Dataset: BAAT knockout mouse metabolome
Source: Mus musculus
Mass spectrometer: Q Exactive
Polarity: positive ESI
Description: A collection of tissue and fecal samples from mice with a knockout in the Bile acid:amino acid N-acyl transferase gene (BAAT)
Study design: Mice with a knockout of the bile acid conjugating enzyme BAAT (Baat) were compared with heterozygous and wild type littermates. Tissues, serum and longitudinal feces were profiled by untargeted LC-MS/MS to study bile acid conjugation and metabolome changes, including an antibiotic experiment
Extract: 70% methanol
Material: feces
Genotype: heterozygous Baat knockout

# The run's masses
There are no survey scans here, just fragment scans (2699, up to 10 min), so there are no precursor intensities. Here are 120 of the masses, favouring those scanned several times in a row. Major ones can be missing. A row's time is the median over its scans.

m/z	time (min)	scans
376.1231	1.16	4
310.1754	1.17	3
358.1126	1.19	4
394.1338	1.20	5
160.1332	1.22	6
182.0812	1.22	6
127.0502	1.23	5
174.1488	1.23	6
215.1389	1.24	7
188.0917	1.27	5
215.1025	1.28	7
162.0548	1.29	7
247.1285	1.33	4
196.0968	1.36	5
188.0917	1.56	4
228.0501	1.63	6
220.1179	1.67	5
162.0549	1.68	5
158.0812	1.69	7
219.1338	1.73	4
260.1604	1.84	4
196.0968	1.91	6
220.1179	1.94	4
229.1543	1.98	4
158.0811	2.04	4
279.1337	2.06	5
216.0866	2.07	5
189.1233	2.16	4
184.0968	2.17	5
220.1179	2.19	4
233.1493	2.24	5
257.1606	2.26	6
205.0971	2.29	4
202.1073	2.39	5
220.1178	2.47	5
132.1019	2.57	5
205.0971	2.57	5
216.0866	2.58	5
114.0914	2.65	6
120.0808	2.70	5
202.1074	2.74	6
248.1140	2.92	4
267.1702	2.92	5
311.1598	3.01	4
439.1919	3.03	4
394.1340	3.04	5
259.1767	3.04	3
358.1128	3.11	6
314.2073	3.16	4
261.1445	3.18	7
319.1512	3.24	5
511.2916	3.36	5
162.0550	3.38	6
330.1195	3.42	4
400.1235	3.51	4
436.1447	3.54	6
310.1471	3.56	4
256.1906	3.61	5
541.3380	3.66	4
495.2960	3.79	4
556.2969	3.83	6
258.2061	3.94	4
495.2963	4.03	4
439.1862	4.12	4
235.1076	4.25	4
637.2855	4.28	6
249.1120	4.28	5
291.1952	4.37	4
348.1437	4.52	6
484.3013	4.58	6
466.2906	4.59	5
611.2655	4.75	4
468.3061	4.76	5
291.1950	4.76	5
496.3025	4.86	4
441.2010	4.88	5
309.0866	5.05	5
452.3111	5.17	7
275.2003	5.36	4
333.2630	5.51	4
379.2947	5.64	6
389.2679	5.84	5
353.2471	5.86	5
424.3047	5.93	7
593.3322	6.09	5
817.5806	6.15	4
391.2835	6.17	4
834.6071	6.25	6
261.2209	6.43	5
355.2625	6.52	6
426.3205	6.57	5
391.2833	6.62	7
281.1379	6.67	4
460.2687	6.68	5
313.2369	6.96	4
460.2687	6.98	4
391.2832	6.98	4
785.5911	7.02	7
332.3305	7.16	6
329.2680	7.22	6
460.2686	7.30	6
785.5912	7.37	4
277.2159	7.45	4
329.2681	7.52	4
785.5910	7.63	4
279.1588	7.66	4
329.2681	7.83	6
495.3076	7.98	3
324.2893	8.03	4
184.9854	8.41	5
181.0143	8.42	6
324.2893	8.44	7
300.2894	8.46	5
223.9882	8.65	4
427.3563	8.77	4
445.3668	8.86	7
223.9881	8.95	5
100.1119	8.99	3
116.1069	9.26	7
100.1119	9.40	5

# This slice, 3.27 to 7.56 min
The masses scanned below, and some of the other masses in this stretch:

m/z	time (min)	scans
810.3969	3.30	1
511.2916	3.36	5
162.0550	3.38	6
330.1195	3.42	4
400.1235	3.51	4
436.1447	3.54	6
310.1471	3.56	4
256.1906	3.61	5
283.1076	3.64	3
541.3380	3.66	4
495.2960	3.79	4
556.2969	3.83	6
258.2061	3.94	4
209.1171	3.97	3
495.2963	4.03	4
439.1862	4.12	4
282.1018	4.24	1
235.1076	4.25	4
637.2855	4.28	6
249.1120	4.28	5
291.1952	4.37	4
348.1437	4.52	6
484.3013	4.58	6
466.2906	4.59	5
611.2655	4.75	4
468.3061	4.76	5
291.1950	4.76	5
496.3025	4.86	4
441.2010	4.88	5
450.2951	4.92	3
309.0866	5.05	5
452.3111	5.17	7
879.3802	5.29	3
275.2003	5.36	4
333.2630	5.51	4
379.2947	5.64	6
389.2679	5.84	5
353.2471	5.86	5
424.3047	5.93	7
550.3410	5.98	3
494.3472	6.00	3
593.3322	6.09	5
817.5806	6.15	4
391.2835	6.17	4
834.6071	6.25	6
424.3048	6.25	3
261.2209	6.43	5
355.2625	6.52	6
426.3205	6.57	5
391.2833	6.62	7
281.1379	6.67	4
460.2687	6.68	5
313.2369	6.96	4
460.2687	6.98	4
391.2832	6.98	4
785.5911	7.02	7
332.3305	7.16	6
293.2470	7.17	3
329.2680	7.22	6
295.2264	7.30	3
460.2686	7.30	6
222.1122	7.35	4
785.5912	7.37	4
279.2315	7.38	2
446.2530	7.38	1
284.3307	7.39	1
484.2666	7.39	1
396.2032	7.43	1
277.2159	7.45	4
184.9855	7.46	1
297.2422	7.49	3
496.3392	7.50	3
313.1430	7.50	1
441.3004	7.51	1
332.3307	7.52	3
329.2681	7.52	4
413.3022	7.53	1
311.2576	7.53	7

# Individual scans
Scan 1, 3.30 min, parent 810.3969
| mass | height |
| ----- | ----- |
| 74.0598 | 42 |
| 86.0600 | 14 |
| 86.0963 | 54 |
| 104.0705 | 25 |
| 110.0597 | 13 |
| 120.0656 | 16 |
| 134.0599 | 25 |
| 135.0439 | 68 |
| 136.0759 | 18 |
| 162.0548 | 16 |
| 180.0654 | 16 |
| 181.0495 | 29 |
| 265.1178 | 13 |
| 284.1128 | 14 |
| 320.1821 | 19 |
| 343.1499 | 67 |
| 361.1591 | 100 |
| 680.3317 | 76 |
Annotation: Small ions: 136.0759 C8H10NO+, 120.0656 C4H10NO3+, 110.0597 C6H8NO+, 104.0705 C4H10NO2+, 86.0963 C5H12N+, 86.0600 C4H8NO+, 74.0598 C3H8NO+.

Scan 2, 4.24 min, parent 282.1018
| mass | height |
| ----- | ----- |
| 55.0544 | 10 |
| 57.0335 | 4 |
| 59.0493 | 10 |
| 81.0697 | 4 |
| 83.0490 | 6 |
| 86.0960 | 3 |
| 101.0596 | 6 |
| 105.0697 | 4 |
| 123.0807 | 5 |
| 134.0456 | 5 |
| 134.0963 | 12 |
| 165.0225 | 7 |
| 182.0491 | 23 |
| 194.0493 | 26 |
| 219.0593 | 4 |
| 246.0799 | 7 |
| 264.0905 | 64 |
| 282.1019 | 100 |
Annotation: C11H16N5O2S+; most likely C11H15N5O2S as [M+H]+. No structure assigned. Likely class: Imidazopyrimidines.
Peak formulas, by exact mass:
- 55.0544: C4H7+
- 57.0335: C3H5O+
- 59.0493: C3H7O+
- 81.0697: C6H9+
- 83.0490: C5H7O+
- 86.0960: C5H12N+
- 101.0596: C5H9O2+
- 105.0697: C8H9+
- 123.0807: C8H11O+
- 134.0456: C5H4N5+
- 134.0963: C9H12N+
- 165.0225: C6H5N4S+
- 182.0491: C6H8N5S+
- 194.0493: C7H8N5S+ (C4H8O2 lost)
- 246.0799: C11H12N5S+ (2 H2O lost)
- 264.0905: C11H14N5OS+ (H2O lost)
- 282.1019: C11H16N5O2S+ (precursor)
Ranked candidates for C11H15N5O2S [M+H]+:
- CSc1nc(NCCC(C)C(=O)O)c2[nH]cnc2n1 (in silico), p=7%
- CSc1nc(NCC=C(CO)CO)c2[nH]cnc2n1 (in silico), p=5%
- CSc1nc(NCC2OC2(C)CO)c2[nH]cnc2n1 (in silico), p=3%
- not listed, p=85%

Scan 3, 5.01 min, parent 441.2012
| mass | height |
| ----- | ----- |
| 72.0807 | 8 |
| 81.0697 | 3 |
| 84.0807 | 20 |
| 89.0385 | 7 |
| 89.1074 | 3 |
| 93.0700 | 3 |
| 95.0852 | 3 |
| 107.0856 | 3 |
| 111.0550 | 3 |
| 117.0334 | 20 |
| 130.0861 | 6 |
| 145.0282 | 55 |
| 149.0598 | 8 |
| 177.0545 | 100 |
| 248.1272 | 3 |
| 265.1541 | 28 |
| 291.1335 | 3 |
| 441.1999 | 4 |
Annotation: C24H28N2O6, [M+H]+: Diferuloyl putrescine or an isomer (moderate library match). COc1cc(C=CC(=O)NCCCCNC(=O)C=Cc2ccc(O)c(OC)c2)ccc1O. Class: Benzenoids / Phenols.
Peak formulas, by exact mass:
- 117.0334: C8H5O+
- 145.0282: C9H5O2+
- 149.0598: C9H9O2+
- 177.0545: C10H9O3+
- 248.1272: C14H18NO3+
- 265.1541: C14H21N2O3+
- 291.1335: C15H19N2O4+
- 441.1999: C24H29N2O6+ (precursor)

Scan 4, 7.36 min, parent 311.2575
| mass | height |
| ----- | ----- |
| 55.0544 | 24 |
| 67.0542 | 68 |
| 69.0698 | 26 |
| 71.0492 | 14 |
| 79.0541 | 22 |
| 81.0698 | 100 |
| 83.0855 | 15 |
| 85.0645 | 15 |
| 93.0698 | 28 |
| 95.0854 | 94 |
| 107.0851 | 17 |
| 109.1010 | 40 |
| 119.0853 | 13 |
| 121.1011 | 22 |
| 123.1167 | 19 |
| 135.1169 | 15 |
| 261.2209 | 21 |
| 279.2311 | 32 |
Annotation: Composition C19H35O3+; not identified further. Likely class: Fatty Acyls.
Peak formulas, by exact mass:
- 55.0544: C4H7+
- 67.0542: C5H7+
- 69.0698: C5H9+
- 71.0492: C4H7O+
- 79.0541: C6H7+
- 81.0698: C6H9+
- 83.0855: C6H11+
- 85.0645: C5H9O+
- 93.0698: C7H9+
- 95.0854: C7H11+
- 107.0851: C8H11+
- 109.1010: C8H13+
- 119.0853: C9H11+
- 121.1011: C9H13+
- 123.1167: C9H15+
- 135.1169: C10H15+
- 261.2209: C18H29O+
- 279.2311: C18H31O2+ (CH4O lost)

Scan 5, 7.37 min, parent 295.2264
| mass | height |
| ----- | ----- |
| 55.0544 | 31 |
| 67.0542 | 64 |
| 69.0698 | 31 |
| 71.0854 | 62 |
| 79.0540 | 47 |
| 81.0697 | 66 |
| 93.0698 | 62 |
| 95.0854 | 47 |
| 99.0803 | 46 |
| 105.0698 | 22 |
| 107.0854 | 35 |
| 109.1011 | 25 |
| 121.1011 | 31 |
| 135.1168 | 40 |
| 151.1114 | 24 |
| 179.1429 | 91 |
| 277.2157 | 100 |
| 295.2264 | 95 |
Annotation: Composition C18H31O3+; not identified further. Likely class: Fatty Acyls.
Peak formulas, by exact mass:
- 55.0544: C4H7+
- 67.0542: C5H7+
- 69.0698: C5H9+
- 71.0854: C5H11+
- 79.0540: C6H7+
- 81.0697: C6H9+
- 93.0698: C7H9+
- 95.0854: C7H11+
- 99.0803: C6H11O+
- 105.0698: C8H9+
- 107.0854: C8H11+
- 109.1011: C8H13+
- 121.1011: C9H13+
- 135.1168: C10H15+
- 151.1114: C10H15O+
- 179.1429: C12H19O+
- 277.2157: C18H29O2+ (H2O lost)
- 295.2264: C18H31O3+ (precursor)

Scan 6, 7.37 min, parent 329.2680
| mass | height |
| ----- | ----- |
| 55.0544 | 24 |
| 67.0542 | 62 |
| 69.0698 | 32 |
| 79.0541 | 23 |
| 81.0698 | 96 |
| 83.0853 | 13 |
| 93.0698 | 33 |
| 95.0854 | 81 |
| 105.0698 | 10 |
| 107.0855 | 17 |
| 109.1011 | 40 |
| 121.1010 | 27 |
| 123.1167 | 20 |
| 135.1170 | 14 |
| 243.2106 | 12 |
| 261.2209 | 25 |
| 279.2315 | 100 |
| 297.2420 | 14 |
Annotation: C19H37O4+; most likely C19H36O4 as [M+H]+. No structure assigned.
Peak formulas, by exact mass:
- 55.0544: C4H7+
- 67.0542: C5H7+
- 69.0698: C5H9+
- 79.0541: C6H7+
- 81.0698: C6H9+
- 83.0853: C6H11+
- 93.0698: C7H9+
- 95.0854: C7H11+
- 105.0698: C8H9+
- 107.0855: C8H11+
- 109.1011: C8H13+
- 121.1010: C9H13+
- 123.1167: C9H15+
- 135.1170: C10H15+
- 243.2106: C18H27+
- 261.2209: C18H29O+
- 279.2315: C18H31O2+
- 297.2420: C18H33O3+ (CH4O lost)

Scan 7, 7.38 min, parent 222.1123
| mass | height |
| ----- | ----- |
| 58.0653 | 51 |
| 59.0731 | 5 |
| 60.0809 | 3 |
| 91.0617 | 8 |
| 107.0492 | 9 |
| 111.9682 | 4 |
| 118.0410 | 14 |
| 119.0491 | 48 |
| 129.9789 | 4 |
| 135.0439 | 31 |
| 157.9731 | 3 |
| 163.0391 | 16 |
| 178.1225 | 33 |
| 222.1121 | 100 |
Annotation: Composition C12H16NO3+; not identified further.
Peak formulas, by exact mass:
- 58.0653: C3H8N+
- 60.0809: C3H10N+
- 107.0492: C7H7O+
- 118.0410: C8H6O+•
- 119.0491: C8H7O+
- 135.0439: C8H7O2+ (C4H9NO lost)
- 163.0391: C9H7O3+ (C3H9N lost)
- 178.1225: C11H16NO+ (CO2 lost)
- 222.1121: C12H16NO3+ (precursor)

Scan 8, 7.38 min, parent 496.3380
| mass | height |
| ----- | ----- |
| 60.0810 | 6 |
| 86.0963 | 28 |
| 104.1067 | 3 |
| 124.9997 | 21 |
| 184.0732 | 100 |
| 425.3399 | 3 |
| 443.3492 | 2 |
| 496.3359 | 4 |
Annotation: Level 3: LPC 16:0 | C24H50NO7P | [M+H]+.
Peak formulas, by exact mass:
- 60.0810: C3H10N+
- 86.0963: C5H12N+
- 124.9997: C2H6O4P+
- 184.0732: C5H15NO4P+
- 496.3359: C24H51NO7P+ (precursor)

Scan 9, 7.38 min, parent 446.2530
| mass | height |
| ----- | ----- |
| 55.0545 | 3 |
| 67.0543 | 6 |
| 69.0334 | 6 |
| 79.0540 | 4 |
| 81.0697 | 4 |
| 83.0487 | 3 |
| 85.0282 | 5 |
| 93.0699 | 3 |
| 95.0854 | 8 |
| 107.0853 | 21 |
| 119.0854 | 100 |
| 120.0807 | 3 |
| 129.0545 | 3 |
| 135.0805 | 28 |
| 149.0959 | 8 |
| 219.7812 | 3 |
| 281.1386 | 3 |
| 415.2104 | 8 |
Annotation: C25H36NO6+; most likely C25H32O6 as [M+NH4]+. No structure assigned.
Peak formulas, by exact mass:
- 67.0543: C5H7+
- 69.0334: C4H5O+
- 81.0697: C6H9+
- 85.0282: C4H5O2+
- 95.0854: C7H11+
- 107.0853: C8H11+
- 119.0854: C9H11+
- 135.0805: C9H11O+
- 149.0959: C10H13O+
- 415.2104: C24H31O6+ (CH5N lost)
Ranked candidates for C25H32O6 [M+NH4]+:
- Cc1ccc(C2OC(C(O)CO)C3OC(c4ccc(C)c(C)c4)OC(C)C3O2)cc1C, p=13%
- Cc1ccc(C2OC3COC(c4ccc(C(C)C)cc4)OC3C(C(O)CO)O2)cc1C, p=9%
- Cc1ccc(C2OCC3OC(c4ccc(C(C)C)cc4)OC(C(O)CO)C3O2)cc1C, p=5%
- not listed, p=73%

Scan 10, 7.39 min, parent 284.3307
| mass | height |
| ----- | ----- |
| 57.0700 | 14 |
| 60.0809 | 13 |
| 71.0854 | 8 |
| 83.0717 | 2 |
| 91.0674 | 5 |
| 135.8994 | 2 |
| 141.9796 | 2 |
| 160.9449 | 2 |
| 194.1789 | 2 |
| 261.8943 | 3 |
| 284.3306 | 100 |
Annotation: Composition C19H42N+; not identified further. Likely class: Organonitrogen compounds. A better scan would help confirm this.
Peak formulas, by exact mass:
- 57.0700: C4H9+
- 60.0809: C3H10N+
- 71.0854: C5H11+
- 284.3306: C19H42N+ (precursor)

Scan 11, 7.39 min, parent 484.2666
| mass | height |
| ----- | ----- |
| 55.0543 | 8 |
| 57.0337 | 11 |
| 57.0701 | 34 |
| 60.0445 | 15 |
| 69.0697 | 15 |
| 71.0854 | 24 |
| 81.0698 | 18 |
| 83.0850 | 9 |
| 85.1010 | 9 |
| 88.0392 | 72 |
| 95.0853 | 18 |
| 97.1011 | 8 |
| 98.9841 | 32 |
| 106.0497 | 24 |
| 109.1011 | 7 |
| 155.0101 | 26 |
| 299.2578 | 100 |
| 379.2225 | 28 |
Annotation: Tentatively the lipid LPS 15:0 (C21H42NO9P, [M+H]+).
Peak formulas, by exact mass:
- 55.0543: C4H7+
- 57.0337: C3H5O+
- 57.0701: C4H9+
- 60.0445: C2H6NO+
- 69.0697: C5H9+
- 71.0854: C5H11+
- 81.0698: C6H9+
- 83.0850: C6H11+
- 85.1010: C6H13+
- 88.0392: C3H6NO2+
- 95.0853: C7H11+
- 97.1011: C7H13+
- 98.9841: H4O4P+
- 106.0497: C3H8NO3+
- 109.1011: C8H13+
- 155.0101: C3H8O5P+
- 299.2578: C18H35O3+
- 379.2225: C18H36O6P+

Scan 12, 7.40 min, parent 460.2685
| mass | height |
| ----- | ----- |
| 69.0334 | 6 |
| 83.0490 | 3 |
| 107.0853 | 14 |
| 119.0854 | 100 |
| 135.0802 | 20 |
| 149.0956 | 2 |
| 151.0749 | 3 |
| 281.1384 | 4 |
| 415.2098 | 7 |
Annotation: Best ion formula, uncertain: C26H38NO6+. A better scan would help confirm this.
Peak formulas, by exact mass:
- 69.0334: C4H5O+
- 107.0853: C8H11+
- 119.0854: C9H11+
- 135.0802: C9H11O+
- 415.2098: C24H31O6+ (C2H7N lost)

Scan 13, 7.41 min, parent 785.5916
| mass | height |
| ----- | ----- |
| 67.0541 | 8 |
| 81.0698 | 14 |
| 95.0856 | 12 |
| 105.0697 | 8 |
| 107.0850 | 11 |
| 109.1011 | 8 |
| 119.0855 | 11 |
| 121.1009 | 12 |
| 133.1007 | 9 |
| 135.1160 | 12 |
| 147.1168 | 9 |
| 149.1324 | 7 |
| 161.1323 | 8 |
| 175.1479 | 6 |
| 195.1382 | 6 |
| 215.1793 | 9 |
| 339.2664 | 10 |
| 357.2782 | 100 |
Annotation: Composition C48H81O8+; not identified further. Likely class: Steroids and steroid derivatives.
Peak formulas, by exact mass:
- 67.0541: C5H7+
- 81.0698: C6H9+
- 95.0856: C7H11+
- 105.0697: C8H9+
- 107.0850: C8H11+
- 109.1011: C8H13+
- 119.0855: C9H11+
- 121.1009: C9H13+
- 133.1007: C10H13+
- 135.1160: C10H15+
- 147.1168: C11H15+
- 149.1324: C11H17+
- 161.1323: C12H17+
- 175.1479: C13H19+
- 195.1382: C12H19O2+
- 215.1793: C16H23+
- 357.2782: C24H37O2+

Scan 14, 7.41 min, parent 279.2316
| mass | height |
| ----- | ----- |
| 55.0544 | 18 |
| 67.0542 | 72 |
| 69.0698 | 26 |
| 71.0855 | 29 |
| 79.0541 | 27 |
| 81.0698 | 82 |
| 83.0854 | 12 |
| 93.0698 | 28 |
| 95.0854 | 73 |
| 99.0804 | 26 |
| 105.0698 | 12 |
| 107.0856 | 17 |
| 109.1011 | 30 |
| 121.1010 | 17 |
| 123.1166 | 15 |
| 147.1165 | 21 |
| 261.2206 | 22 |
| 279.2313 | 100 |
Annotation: Composition C18H31O2+; not identified further. Likely class: Fatty Acyls.
Peak formulas, by exact mass:
- 55.0544: C4H7+
- 67.0542: C5H7+
- 69.0698: C5H9+
- 71.0855: C5H11+
- 79.0541: C6H7+
- 81.0698: C6H9+
- 83.0854: C6H11+
- 93.0698: C7H9+
- 95.0854: C7H11+
- 99.0804: C6H11O+
- 105.0698: C8H9+
- 107.0856: C8H11+
- 109.1011: C8H13+
- 121.1010: C9H13+
- 123.1166: C9H15+
- 147.1165: C11H15+
- 261.2206: C18H29O+ (H2O lost)
- 279.2313: C18H31O2+ (precursor)

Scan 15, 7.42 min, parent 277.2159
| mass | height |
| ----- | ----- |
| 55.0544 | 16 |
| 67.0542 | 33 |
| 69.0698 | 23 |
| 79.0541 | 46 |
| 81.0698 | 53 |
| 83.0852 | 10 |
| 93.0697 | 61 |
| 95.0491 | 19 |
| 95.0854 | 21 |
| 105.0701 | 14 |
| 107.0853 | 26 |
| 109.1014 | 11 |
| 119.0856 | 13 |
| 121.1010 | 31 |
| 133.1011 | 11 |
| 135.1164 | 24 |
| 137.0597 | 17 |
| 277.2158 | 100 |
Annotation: Composition C18H29O2+; not identified further.
Peak formulas, by exact mass:
- 55.0544: C4H7+
- 67.0542: C5H7+
- 69.0698: C5H9+
- 79.0541: C6H7+
- 81.0698: C6H9+
- 83.0852: C6H11+
- 93.0697: C7H9+
- 95.0491: C6H7O+
- 95.0854: C7H11+
- 105.0701: C8H9+
- 107.0853: C8H11+
- 109.1014: C8H13+
- 119.0856: C9H11+
- 121.1010: C9H13+
- 133.1011: C10H13+
- 135.1164: C10H15+
- 137.0597: C8H9O2+
- 277.2158: C18H29O2+ (precursor)

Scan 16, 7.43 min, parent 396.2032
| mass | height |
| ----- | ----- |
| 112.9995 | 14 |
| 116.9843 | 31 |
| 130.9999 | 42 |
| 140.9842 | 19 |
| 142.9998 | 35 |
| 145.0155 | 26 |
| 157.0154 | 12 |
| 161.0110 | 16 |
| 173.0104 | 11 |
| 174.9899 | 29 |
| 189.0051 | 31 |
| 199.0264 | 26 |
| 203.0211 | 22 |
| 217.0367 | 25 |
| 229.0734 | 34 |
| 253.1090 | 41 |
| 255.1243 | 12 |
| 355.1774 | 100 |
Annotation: No annotation.

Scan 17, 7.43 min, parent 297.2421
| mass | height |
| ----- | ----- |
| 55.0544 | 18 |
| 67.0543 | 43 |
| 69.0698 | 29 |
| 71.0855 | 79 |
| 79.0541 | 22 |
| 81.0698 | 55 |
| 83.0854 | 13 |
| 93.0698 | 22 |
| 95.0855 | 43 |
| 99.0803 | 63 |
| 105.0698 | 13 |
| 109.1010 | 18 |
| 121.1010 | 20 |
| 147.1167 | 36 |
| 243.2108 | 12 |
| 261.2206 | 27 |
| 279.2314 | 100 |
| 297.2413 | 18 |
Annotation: Composition C18H33O3+; not identified further.
Peak formulas, by exact mass:
- 55.0544: C4H7+
- 67.0543: C5H7+
- 69.0698: C5H9+
- 71.0855: C5H11+
- 79.0541: C6H7+
- 81.0698: C6H9+
- 83.0854: C6H11+
- 93.0698: C7H9+
- 95.0855: C7H11+
- 99.0803: C6H11O+
- 105.0698: C8H9+
- 109.1010: C8H13+
- 121.1010: C9H13+
- 147.1167: C11H15+
- 243.2108: C18H27+ (3 H2O lost)
- 261.2206: C18H29O+ (2 H2O lost)
- 279.2314: C18H31O2+ (H2O lost)
- 297.2413: C18H33O3+ (precursor)

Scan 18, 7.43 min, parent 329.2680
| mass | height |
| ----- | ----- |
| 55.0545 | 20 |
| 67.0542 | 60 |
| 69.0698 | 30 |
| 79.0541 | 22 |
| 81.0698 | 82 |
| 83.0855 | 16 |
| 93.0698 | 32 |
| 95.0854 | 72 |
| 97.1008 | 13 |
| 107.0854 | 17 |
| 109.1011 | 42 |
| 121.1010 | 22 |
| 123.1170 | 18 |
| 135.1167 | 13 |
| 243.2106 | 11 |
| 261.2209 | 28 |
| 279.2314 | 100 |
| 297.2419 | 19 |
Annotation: C19H37O4+; most likely C19H36O4 as [M+H]+. No structure assigned.
Peak formulas, by exact mass:
- 55.0545: C4H7+
- 67.0542: C5H7+
- 69.0698: C5H9+
- 79.0541: C6H7+
- 81.0698: C6H9+
- 83.0855: C6H11+
- 93.0698: C7H9+
- 95.0854: C7H11+
- 97.1008: C7H13+
- 107.0854: C8H11+
- 109.1011: C8H13+
- 121.1010: C9H13+
- 123.1170: C9H15+
- 135.1167: C10H15+
- 243.2106: C18H27+
- 261.2209: C18H29O+
- 279.2314: C18H31O2+
- 297.2419: C18H33O3+ (CH4O lost)

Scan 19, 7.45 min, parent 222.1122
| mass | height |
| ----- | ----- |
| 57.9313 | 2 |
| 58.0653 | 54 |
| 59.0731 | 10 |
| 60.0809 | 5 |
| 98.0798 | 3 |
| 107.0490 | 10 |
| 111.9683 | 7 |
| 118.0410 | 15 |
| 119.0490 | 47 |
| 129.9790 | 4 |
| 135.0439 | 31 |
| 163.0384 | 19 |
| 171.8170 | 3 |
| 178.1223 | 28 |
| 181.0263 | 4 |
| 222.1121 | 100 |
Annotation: Composition C12H16NO3+; not identified further.
Peak formulas, by exact mass:
- 58.0653: C3H8N+
- 60.0809: C3H10N+
- 107.0490: C7H7O+
- 118.0410: C8H6O+•
- 119.0490: C8H7O+
- 135.0439: C8H7O2+ (C4H9NO lost)
- 163.0384: C9H7O3+ (C3H9N lost)
- 178.1223: C11H16NO+ (CO2 lost)
- 222.1121: C12H16NO3+ (precursor)

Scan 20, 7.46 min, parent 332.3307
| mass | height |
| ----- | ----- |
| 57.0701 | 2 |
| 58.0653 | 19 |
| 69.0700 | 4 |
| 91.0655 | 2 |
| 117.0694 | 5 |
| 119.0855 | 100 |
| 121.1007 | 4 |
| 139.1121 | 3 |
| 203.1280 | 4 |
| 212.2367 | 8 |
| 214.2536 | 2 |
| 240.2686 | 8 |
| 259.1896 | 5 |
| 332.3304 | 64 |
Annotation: Composition C23H42N+; not identified further. Likely class: Benzene and substituted derivatives.
Peak formulas, by exact mass:
- 58.0653: C3H8N+
- 117.0694: C9H9+
- 119.0855: C9H11+
- 212.2367: C14H30N+
- 240.2686: C16H34N+ (C7H8 lost)
- 332.3304: C23H42N+ (precursor)

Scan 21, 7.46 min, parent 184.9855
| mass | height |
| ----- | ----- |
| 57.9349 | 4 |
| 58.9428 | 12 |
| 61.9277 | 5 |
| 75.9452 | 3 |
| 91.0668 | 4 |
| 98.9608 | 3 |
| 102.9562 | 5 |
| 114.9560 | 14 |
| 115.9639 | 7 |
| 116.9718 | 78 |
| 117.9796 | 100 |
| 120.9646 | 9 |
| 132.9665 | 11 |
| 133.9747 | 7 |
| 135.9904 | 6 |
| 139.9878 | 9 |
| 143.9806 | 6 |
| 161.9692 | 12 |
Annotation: Reads as inorganic or metal-containing ion.

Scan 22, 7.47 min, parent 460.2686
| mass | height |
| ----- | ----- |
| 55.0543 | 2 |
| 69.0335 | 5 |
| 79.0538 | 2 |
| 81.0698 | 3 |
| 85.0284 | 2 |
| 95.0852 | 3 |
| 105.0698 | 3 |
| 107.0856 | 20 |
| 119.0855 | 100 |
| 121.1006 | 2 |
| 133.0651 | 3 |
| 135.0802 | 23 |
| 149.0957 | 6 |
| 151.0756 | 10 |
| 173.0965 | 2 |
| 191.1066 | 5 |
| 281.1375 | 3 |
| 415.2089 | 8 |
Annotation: Composition C26H38NO6+; not identified further. This ion alone may not settle the call.
Peak formulas, by exact mass:
- 69.0335: C4H5O+
- 107.0856: C8H11+
- 119.0855: C9H11+
- 135.0802: C9H11O+
- 149.0957: C10H13O+
- 151.0756: C9H11O2+
- 191.1066: C12H15O2+

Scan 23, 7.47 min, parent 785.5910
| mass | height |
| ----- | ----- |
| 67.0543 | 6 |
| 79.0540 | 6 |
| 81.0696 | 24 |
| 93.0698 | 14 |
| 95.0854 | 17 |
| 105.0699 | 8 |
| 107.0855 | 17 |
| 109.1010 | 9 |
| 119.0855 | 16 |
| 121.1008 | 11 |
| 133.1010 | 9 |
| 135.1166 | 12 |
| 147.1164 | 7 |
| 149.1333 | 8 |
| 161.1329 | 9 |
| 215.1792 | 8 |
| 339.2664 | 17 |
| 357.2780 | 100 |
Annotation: Composition C48H81O8+; not identified further. Likely class: Steroids and steroid derivatives.
Peak formulas, by exact mass:
- 67.0543: C5H7+
- 79.0540: C6H7+
- 81.0696: C6H9+
- 93.0698: C7H9+
- 95.0854: C7H11+
- 105.0699: C8H9+
- 107.0855: C8H11+
- 109.1010: C8H13+
- 119.0855: C9H11+
- 121.1008: C9H13+
- 133.1010: C10H13+
- 135.1166: C10H15+
- 147.1164: C11H15+
- 161.1329: C12H17+
- 215.1792: C16H23+
- 339.2664: C24H35O+
- 357.2780: C24H37O2+

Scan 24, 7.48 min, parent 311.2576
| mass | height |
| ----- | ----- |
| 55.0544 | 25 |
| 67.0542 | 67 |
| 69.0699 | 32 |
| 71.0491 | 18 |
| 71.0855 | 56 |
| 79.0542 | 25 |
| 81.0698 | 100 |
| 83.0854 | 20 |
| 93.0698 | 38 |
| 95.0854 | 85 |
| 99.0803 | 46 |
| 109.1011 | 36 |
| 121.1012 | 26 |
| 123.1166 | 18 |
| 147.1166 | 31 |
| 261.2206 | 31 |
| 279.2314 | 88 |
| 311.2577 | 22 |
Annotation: Composition C19H35O3+; not identified further. Likely class: Fatty Acyls.
Peak formulas, by exact mass:
- 55.0544: C4H7+
- 67.0542: C5H7+
- 69.0699: C5H9+
- 71.0491: C4H7O+
- 71.0855: C5H11+
- 79.0542: C6H7+
- 81.0698: C6H9+
- 83.0854: C6H11+
- 93.0698: C7H9+
- 95.0854: C7H11+
- 99.0803: C6H11O+
- 109.1011: C8H13+
- 121.1012: C9H13+
- 123.1166: C9H15+
- 147.1166: C11H15+
- 261.2206: C18H29O+
- 279.2314: C18H31O2+ (CH4O lost)
- 311.2577: C19H35O3+ (precursor)

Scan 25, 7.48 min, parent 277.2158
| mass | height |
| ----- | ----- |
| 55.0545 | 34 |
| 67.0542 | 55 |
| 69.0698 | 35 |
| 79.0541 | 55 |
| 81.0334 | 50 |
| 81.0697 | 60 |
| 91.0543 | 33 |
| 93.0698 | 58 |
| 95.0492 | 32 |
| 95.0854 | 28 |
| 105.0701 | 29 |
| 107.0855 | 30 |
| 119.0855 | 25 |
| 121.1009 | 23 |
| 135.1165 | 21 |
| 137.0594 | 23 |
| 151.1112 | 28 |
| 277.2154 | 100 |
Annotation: Composition C18H29O2+; not identified further.
Peak formulas, by exact mass:
- 55.0545: C4H7+
- 67.0542: C5H7+
- 69.0698: C5H9+
- 79.0541: C6H7+
- 81.0334: C5H5O+
- 81.0697: C6H9+
- 91.0543: C7H7+
- 93.0698: C7H9+
- 95.0492: C6H7O+
- 95.0854: C7H11+
- 105.0701: C8H9+
- 107.0855: C8H11+
- 119.0855: C9H11+
- 121.1009: C9H13+
- 135.1165: C10H15+
- 137.0594: C8H9O2+
- 151.1112: C10H15O+
- 277.2154: C18H29O2+ (precursor)

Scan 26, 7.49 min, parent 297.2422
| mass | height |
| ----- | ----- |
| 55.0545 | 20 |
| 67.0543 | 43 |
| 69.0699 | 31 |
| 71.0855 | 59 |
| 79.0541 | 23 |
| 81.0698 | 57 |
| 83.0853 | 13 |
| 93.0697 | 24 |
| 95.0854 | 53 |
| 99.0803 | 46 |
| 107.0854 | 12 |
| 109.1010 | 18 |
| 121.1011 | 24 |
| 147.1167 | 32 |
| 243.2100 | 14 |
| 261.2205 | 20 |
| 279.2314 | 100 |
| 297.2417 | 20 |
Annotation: Composition C18H33O3+; not identified further.
Peak formulas, by exact mass:
- 55.0545: C4H7+
- 67.0543: C5H7+
- 69.0699: C5H9+
- 71.0855: C5H11+
- 79.0541: C6H7+
- 81.0698: C6H9+
- 83.0853: C6H11+
- 93.0697: C7H9+
- 95.0854: C7H11+
- 99.0803: C6H11O+
- 107.0854: C8H11+
- 109.1010: C8H13+
- 121.1011: C9H13+
- 147.1167: C11H15+
- 243.2100: C18H27+ (3 H2O lost)
- 261.2205: C18H29O+ (2 H2O lost)
- 279.2314: C18H31O2+ (H2O lost)
- 297.2417: C18H33O3+ (precursor)

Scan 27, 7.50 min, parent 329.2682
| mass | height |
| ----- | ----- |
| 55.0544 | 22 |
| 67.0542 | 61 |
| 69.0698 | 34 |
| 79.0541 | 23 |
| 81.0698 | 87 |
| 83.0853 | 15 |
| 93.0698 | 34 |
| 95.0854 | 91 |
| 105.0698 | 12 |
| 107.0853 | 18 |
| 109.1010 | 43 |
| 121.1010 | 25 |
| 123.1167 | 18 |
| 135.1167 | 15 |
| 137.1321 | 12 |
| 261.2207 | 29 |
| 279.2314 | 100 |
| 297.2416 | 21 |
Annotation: C19H37O4+; most likely C19H36O4 as [M+H]+. No structure assigned.
Peak formulas, by exact mass:
- 55.0544: C4H7+
- 67.0542: C5H7+
- 69.0698: C5H9+
- 79.0541: C6H7+
- 81.0698: C6H9+
- 83.0853: C6H11+
- 93.0698: C7H9+
- 95.0854: C7H11+
- 105.0698: C8H9+
- 107.0853: C8H11+
- 109.1010: C8H13+
- 121.1010: C9H13+
- 123.1167: C9H15+
- 135.1167: C10H15+
- 137.1321: C10H17+
- 261.2207: C18H29O+
- 279.2314: C18H31O2+
- 297.2416: C18H33O3+ (CH4O lost)

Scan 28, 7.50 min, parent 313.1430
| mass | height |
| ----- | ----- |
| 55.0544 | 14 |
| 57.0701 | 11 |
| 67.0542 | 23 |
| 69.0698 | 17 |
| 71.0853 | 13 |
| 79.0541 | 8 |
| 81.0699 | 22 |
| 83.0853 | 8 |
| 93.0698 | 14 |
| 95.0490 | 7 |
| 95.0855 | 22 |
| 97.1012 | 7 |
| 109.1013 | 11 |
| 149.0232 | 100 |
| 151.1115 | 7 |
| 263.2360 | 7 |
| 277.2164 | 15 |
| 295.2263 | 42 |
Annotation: C19H21O4+; most likely C19H20O4 as [M+H]+. No structure assigned.
Peak formulas, by exact mass:
- 55.0544: C4H7+
- 57.0701: C4H9+
- 67.0542: C5H7+
- 69.0698: C5H9+
- 71.0853: C5H11+
- 79.0541: C6H7+
- 81.0699: C6H9+
- 83.0853: C6H11+
- 93.0698: C7H9+
- 95.0490: C6H7O+
- 95.0855: C7H11+
- 97.1012: C7H13+
- 109.1013: C8H13+
- 149.0232: C8H5O3+
- 151.1115: C10H15O+

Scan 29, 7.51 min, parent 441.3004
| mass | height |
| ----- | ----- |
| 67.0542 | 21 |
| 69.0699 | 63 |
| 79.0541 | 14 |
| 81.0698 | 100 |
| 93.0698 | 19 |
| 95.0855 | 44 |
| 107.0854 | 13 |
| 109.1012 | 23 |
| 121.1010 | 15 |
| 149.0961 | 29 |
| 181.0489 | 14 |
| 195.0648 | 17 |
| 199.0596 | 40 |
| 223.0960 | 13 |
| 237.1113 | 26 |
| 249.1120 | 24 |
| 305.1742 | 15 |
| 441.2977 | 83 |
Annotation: C28H41O4+; most likely C28H40O4 as [M+H]+. No structure assigned.
Peak formulas, by exact mass:
- 67.0542: C5H7+
- 69.0699: C5H9+
- 79.0541: C6H7+
- 81.0698: C6H9+
- 93.0698: C7H9+
- 95.0855: C7H11+
- 107.0854: C8H11+
- 109.1012: C8H13+
- 121.1010: C9H13+
- 149.0961: C10H13O+
- 181.0489: C9H9O4+
- 195.0648: C10H11O4+
- 223.0960: C12H15O4+
- 237.1113: C13H17O4+
- 249.1120: C14H17O4+
- 305.1742: C18H25O4+
- 441.2977: C28H41O4+ (precursor)
Ranked candidates for C28H40O4 [M+H]+:
- CC(C)=CCCC(C)=CCC1(CC=C(C)C)C(=O)C(CC=C(C)C)=C(O)C(C(=O)O)=C1C, p=5%
- CC(=O)C1=C(O)C2(CC=C(C)C)CC(CC=C(C)C)C(C)(C)C(CC=C(C)C)(C1=O)C2=O, p=4%
- CC(C)=CCC(=O)C1=C(O)C2(C)CC(CC=C(C)C)C(C)(C)C(CC=C(C)C)(C1=O)C2=O, p=4%
- CC(=O)c1c(O)cc(OCC=C(C)CCC=C(C)C)c(CC=C(C)CCC=C(C)C)c1O, p=3%
- not listed, p=84%

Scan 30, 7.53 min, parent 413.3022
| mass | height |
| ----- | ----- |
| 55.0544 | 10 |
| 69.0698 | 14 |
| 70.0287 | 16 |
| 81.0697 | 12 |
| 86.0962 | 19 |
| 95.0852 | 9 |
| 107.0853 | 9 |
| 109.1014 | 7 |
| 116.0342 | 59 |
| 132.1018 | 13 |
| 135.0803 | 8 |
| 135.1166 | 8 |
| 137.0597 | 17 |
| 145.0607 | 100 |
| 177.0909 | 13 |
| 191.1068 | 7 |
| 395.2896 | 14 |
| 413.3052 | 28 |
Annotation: Best ion formula, uncertain: C22H41N2O5+. A better scan would help confirm this.
Peak formulas, by exact mass:
- 55.0544: C4H7+
- 69.0698: C5H9+
- 70.0287: C3H4NO+
- 81.0697: C6H9+
- 86.0962: C5H12N+
- 95.0852: C7H11+
- 107.0853: C8H11+
- 109.1014: C8H13+
- 116.0342: C4H6NO3+
- 132.1018: C6H14NO2+
- 135.0803: C9H11O+
- 135.1166: C10H15+
- 137.0597: C8H9O2+
- 145.0607: C5H9N2O3+
- 177.0909: C11H13O2+
- 191.1068: C12H15O2+
- 395.2896: C22H39N2O4+ (H2O lost)
- 413.3052: C22H41N2O5+ (precursor)

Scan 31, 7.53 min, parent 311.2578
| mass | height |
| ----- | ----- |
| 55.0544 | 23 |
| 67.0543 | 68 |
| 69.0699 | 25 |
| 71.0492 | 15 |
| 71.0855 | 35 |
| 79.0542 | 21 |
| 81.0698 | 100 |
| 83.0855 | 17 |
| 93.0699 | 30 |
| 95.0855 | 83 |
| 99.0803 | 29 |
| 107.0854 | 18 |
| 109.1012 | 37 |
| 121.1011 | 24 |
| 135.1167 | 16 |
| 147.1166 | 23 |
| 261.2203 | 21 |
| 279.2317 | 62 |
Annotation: Composition C19H35O3+; not identified further. Likely class: Fatty Acyls.
Peak formulas, by exact mass:
- 55.0544: C4H7+
- 67.0543: C5H7+
- 69.0699: C5H9+
- 71.0492: C4H7O+
- 71.0855: C5H11+
- 79.0542: C6H7+
- 81.0698: C6H9+
- 83.0855: C6H11+
- 93.0699: C7H9+
- 95.0855: C7H11+
- 99.0803: C6H11O+
- 107.0854: C8H11+
- 109.1012: C8H13+
- 121.1011: C9H13+
- 135.1167: C10H15+
- 147.1166: C11H15+
- 261.2203: C18H29O+
- 279.2317: C18H31O2+ (CH4O lost)

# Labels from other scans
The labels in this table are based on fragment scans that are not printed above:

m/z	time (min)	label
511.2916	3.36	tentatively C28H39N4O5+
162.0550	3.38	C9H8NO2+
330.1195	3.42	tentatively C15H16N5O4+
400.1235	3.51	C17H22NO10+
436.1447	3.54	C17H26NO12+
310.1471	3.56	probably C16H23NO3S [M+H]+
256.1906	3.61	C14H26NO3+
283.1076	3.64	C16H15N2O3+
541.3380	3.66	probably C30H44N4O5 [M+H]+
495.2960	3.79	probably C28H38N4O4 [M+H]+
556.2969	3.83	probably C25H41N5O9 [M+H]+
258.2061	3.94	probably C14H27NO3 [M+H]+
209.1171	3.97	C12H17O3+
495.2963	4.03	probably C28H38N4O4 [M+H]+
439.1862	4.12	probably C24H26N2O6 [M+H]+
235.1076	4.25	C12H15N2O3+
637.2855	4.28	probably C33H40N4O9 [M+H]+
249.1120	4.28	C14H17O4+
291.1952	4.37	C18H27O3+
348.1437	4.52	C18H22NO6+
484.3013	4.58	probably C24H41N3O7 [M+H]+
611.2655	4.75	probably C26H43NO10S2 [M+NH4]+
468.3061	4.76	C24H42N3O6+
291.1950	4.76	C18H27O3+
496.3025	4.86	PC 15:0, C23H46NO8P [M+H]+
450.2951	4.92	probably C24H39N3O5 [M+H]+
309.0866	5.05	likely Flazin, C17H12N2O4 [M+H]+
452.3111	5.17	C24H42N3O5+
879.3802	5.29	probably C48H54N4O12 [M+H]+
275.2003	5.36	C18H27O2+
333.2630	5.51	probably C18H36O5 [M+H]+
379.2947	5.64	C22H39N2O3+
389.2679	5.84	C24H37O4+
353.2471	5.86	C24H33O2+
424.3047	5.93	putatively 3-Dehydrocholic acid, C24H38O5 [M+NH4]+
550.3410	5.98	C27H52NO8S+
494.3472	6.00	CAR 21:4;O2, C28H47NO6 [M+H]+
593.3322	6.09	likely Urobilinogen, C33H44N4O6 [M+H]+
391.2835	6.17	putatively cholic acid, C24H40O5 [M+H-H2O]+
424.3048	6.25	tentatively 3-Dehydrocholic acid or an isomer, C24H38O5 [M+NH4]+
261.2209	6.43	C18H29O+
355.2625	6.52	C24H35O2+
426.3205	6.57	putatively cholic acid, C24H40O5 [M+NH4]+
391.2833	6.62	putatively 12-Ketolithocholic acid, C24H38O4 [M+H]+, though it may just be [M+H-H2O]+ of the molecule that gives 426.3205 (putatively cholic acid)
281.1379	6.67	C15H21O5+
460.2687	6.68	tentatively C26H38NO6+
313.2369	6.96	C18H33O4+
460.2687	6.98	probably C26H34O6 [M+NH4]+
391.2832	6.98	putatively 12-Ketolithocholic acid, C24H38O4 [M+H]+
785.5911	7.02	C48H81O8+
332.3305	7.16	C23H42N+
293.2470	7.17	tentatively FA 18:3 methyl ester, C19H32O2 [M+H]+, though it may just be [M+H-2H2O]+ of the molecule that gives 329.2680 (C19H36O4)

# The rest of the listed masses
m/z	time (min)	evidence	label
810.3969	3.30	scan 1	unknown
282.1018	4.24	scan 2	probably C11H15N5O2S [M+H]+
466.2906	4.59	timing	probably [M+H-H2O]+ of the molecule that gives 484.3013 (C24H41N3O7)
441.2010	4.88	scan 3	tentatively Diferuloyl putrescine or an isomer, C24H28N2O6 [M+H]+
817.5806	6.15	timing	probably [2M+H]+ of the molecule that gives 391.2835 (putatively cholic acid)
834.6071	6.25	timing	probably [2M+NH4]+ of the molecule that gives 391.2835 (putatively cholic acid)
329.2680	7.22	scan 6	probably C19H36O4 [M+H]+
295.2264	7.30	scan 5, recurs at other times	C18H31O3+ (perhaps background, or a peak's tail)
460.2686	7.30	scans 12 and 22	tentatively C26H38NO6+
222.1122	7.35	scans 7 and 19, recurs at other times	C12H16NO3+ (perhaps background, or a peak's tail)
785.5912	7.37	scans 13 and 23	C48H81O8+
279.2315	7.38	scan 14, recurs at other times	C18H31O2+ (perhaps background, or a peak's tail)
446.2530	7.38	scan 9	probably C25H32O6 [M+NH4]+
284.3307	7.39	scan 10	probably C19H42N+
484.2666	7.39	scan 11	tentatively LPS 15:0, C21H42NO9P [M+H]+
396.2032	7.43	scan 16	unknown
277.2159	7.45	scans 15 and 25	C18H29O2+
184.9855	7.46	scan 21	probably an inorganic or metal-containing ion
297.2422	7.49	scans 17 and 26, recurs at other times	C18H33O3+ (perhaps background, or a peak's tail)
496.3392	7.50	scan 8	LPC 16:0, C24H50NO7P [M+H]+
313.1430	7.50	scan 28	probably C19H20O4 [M+H]+
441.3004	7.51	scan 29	probably C28H40O4 [M+H]+
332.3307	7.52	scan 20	C23H42N+
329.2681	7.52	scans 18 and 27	probably C19H36O4 [M+H]+
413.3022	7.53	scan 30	tentatively C22H41N2O5+
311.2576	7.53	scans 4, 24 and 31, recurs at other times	C19H35O3+ (perhaps background, or a peak's tail)

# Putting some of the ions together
- At 4.58 min, 2 masses probably come from one molecule, C24H41N3O7: 484.3013 [M+H]+ and 466.2906 [M+H-H2O]+.
- At 6.17 min, 3 masses probably come from one molecule, putatively cholic acid (C24H40O5): 391.2835 [M+H-H2O]+, 817.5806 [2M+H]+ and 834.6071 [2M+NH4]+.